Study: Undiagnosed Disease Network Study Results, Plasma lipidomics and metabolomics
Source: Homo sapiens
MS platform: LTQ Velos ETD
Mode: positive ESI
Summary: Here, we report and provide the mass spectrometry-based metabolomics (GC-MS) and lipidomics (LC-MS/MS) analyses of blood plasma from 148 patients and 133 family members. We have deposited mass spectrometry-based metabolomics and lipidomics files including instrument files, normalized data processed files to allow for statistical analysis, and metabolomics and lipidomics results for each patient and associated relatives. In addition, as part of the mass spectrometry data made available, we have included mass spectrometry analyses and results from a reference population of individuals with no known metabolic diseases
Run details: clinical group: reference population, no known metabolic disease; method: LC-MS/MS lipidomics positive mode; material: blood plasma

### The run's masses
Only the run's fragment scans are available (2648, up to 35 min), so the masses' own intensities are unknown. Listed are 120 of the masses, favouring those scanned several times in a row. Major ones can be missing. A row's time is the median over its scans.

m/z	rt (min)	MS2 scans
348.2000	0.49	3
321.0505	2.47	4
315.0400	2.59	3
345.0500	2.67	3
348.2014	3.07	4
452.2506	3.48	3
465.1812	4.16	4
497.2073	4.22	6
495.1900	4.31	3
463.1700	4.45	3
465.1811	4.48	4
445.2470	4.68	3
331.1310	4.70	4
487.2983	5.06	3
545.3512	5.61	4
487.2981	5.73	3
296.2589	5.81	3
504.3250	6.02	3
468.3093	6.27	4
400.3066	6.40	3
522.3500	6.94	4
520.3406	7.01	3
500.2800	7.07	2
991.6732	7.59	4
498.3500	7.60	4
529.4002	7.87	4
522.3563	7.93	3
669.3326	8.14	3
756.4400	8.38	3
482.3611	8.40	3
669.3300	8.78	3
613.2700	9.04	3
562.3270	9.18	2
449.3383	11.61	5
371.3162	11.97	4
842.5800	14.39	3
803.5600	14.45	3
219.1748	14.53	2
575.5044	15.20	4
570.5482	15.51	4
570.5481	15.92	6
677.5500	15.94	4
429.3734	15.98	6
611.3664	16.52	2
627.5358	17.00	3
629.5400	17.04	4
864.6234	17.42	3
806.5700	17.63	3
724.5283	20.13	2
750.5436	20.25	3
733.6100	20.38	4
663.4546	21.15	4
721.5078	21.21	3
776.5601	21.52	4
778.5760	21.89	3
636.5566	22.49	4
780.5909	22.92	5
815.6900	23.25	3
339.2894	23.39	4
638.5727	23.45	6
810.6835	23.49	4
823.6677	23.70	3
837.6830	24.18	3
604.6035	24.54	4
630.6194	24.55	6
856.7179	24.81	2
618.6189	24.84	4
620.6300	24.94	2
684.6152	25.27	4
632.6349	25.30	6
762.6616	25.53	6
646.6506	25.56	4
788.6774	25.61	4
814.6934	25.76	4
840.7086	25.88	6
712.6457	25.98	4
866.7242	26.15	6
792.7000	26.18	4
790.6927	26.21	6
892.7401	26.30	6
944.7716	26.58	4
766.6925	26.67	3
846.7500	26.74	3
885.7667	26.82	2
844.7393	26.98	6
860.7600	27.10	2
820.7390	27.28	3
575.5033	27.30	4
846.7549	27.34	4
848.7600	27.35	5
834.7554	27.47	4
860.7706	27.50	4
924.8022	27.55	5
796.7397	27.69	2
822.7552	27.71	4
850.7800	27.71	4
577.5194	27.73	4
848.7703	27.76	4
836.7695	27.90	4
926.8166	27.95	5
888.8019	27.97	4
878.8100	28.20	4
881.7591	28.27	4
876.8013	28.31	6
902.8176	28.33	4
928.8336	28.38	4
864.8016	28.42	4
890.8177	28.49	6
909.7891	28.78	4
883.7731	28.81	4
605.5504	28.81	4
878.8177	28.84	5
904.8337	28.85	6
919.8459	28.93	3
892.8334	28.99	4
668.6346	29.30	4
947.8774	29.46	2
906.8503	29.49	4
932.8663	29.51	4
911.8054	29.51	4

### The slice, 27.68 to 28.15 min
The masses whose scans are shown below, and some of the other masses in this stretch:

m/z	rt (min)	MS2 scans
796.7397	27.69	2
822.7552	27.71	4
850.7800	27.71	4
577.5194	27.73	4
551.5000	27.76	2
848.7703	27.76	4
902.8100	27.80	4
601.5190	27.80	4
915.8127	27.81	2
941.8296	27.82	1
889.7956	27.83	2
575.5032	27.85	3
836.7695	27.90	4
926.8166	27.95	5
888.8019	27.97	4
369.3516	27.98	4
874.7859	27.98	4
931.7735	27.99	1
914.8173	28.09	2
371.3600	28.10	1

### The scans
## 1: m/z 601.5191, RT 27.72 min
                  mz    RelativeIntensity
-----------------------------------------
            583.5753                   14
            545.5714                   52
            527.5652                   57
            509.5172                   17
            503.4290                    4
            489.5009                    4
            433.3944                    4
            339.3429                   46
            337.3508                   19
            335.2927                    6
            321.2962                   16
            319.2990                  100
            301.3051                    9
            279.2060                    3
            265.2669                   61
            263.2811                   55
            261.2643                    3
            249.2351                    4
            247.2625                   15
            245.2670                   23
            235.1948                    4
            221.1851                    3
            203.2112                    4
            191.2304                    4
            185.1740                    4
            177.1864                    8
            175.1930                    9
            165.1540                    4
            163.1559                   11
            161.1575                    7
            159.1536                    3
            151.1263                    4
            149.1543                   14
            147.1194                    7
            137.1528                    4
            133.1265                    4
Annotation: Tentative composition C39H69O4+.

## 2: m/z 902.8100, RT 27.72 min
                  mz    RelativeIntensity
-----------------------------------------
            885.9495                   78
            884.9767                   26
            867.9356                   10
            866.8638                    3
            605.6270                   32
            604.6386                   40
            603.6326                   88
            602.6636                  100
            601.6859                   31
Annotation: Tentative composition C57H106NO6+. What was isolated is the M+2 isotope of that ion. Estimated probability 0.84.

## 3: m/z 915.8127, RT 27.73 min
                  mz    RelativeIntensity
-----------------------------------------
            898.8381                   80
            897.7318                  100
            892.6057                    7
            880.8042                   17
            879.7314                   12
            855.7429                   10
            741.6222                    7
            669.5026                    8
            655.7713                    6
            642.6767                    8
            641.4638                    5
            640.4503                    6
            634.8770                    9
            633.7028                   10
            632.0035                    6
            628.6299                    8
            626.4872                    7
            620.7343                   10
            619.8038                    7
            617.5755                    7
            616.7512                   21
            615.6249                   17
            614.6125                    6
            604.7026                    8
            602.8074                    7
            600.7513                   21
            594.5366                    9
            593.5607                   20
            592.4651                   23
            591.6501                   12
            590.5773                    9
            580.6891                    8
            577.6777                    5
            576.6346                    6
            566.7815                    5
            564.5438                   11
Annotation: Tentative composition C57H107N2O6+. Another ion of the same compound would help confirm this.

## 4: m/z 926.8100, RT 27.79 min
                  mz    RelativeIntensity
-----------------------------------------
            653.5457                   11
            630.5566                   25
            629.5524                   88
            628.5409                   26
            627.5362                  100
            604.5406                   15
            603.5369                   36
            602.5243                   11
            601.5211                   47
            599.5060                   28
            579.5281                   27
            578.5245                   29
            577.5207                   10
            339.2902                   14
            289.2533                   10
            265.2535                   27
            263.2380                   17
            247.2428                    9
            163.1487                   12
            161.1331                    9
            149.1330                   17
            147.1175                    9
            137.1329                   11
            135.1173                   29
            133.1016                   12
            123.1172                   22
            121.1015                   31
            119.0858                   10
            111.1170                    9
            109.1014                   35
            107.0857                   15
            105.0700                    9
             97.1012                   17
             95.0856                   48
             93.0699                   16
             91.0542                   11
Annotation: Tentative composition C59H106NO6+.

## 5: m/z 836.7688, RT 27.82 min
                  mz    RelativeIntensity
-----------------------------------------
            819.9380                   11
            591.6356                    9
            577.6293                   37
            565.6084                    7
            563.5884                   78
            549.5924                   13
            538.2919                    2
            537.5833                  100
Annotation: Ion formula C52H102NO6+; adduct and structure open. This scan alone may not settle the call. Estimated probability 0.98.
Assigned peaks:
- 577.6293: C40H81O+

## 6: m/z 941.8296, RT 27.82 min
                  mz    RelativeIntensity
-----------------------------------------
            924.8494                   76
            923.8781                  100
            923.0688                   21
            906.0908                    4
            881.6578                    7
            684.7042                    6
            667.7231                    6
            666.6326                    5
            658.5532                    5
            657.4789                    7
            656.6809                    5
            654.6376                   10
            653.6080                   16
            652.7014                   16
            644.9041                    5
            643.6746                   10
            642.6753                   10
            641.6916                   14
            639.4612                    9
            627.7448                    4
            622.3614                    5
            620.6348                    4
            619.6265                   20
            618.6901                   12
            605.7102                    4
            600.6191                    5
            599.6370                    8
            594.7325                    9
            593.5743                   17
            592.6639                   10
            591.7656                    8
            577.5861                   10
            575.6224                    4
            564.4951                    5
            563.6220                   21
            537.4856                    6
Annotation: Tentative composition C59H109N2O6+. Another ion of the same compound would help confirm this.

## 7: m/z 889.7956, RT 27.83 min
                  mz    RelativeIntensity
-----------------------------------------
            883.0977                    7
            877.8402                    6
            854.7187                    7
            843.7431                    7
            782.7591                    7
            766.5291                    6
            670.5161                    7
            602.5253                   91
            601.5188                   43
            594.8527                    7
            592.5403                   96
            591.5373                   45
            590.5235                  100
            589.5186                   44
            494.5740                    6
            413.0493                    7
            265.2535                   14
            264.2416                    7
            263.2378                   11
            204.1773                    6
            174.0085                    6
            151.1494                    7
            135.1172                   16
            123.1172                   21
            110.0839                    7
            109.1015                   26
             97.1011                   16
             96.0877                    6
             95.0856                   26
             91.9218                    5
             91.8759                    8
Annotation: Small ions: 135.1172 C10H15+, 123.1172 C9H15+, 109.1015 C8H13+, 97.1011 C7H13+, 95.0856 C7H11+. Formula: undetermined. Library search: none.

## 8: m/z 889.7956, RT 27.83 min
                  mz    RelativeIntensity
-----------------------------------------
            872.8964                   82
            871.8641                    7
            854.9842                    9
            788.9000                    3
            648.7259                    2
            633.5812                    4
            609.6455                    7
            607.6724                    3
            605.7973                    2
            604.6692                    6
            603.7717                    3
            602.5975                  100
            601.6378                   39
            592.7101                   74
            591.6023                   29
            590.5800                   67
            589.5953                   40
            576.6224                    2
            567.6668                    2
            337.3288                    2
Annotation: Tentative composition C55H105N2O6+. Another ion of the same compound would help confirm this.

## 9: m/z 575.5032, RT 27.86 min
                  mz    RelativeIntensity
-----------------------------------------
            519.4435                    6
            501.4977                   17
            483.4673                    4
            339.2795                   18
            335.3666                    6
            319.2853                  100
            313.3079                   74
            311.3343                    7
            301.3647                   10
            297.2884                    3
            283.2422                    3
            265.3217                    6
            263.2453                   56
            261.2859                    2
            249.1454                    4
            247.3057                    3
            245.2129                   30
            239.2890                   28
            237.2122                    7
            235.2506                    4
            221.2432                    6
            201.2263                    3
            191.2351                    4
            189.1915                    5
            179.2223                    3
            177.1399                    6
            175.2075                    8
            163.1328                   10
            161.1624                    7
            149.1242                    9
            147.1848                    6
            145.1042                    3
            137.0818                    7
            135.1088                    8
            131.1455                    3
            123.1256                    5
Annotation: Ion formula C37H67O4+; adduct and structure open. This scan alone may not settle the call.

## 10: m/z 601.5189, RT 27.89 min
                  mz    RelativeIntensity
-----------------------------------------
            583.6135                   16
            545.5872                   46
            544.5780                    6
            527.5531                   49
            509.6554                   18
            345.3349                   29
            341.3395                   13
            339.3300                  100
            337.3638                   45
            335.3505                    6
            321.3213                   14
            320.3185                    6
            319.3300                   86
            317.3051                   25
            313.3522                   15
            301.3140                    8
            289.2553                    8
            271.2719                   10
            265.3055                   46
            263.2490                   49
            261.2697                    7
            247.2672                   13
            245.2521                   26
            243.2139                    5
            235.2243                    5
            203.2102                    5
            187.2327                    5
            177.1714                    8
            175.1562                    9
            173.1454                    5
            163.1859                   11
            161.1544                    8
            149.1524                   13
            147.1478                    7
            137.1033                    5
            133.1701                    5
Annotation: Tentative composition C39H69O4+. This scan alone may not settle the call.

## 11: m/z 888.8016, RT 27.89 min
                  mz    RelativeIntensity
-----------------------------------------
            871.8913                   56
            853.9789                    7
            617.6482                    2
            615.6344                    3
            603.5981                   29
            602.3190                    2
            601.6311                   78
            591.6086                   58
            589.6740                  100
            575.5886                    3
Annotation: Tentative composition C56H106NO6+. Estimated probability 0.64.
Assigned peaks:
- 601.6311: C42H81O+
- 591.6086: C40H79O2+

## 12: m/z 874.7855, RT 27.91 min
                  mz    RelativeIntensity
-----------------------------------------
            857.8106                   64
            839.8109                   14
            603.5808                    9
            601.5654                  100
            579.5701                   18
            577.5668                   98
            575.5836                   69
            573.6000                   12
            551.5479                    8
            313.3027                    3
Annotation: Ion formula C55H104NO6+; adduct and structure open. This scan alone may not settle the call.

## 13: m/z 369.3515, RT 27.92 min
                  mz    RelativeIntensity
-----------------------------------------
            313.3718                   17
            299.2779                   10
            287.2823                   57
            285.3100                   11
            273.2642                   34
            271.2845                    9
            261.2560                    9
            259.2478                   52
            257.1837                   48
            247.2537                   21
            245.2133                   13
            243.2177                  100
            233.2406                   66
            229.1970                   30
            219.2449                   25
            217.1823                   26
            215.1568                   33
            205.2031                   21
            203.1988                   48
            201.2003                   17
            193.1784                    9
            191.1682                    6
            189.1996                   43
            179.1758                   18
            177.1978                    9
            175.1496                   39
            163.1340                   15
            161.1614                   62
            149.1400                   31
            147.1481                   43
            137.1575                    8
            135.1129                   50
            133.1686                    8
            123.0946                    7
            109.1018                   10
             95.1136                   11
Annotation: Tentative composition C27H45+. This scan alone may not settle the call. Some main peaks are unassigned, so the spectrum may be mixed.

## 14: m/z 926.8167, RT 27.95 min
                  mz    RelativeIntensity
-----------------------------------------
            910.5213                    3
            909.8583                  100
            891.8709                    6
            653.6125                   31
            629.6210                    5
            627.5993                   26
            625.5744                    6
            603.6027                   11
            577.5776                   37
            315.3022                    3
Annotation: Ion formula C59H108NO6+; adduct and structure open. This scan alone may not settle the call.

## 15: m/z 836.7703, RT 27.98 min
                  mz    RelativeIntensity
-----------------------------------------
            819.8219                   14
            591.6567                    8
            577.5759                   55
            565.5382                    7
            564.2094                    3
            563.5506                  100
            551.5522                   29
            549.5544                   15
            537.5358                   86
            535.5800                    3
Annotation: Tentative composition C52H102NO6+. This scan alone may not settle the call.

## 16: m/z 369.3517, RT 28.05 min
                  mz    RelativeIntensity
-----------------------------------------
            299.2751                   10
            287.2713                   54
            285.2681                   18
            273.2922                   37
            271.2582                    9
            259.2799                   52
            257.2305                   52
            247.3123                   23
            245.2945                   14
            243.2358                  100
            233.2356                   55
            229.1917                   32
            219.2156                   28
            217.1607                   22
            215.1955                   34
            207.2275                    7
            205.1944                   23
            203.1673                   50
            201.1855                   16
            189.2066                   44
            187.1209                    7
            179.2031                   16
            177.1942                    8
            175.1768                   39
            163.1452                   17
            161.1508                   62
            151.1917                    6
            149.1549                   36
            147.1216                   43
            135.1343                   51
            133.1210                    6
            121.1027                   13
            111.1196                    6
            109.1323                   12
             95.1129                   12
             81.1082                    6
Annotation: Tentative composition C27H45+. This scan alone may not settle the call. Some main peaks are unassigned, so the spectrum may be mixed.

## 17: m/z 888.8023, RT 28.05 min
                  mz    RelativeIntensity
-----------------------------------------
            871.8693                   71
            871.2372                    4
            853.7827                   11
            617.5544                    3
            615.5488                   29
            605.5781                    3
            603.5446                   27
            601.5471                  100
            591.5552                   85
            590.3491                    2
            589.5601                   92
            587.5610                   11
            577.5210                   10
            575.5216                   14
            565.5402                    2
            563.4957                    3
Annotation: Tentative composition C56H106NO6+. This scan alone may not settle the call.

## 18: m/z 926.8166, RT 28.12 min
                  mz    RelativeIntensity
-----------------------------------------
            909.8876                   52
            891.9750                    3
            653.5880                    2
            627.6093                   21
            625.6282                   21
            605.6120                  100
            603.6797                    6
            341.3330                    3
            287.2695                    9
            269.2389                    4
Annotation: Tentative composition C59H108NO6+. Estimated probability 0.74.
Assigned peaks:
- 627.6093: C43H79O2+
- 625.6282: C44H81O+
- 603.6797: C43H87+

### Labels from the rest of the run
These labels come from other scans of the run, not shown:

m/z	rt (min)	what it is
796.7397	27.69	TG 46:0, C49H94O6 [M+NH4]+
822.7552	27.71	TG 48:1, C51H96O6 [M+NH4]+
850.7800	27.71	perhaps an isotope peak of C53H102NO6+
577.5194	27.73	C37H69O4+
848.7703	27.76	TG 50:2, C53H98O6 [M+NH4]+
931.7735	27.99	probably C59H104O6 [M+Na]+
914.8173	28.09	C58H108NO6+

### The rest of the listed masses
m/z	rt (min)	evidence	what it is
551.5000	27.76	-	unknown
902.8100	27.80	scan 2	perhaps an isotope peak of C57H106NO6+
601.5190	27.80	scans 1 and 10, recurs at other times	tentatively C39H69O4+ (perhaps background, or a peak's tail)
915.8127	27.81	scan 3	tentatively C57H107N2O6+
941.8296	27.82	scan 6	tentatively C59H109N2O6+
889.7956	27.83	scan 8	tentatively C55H105N2O6+
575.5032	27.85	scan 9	probably C37H67O4+
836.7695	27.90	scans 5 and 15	probably C52H102NO6+
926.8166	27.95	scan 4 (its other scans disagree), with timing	probably [M+NH4]+ of the molecule that gives 931.7735 (C59H104O6)
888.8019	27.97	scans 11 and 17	tentatively C56H106NO6+
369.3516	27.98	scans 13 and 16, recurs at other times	tentatively C27H45+ (the spectrum may be mixed) (perhaps background, or a peak's tail)
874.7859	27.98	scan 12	probably C55H104NO6+
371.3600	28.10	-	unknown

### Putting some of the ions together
- At 27.99 min, 2 masses probably come from one molecule, C59H104O6: 931.7735 [M+Na]+ and 926.8166 [M+NH4]+.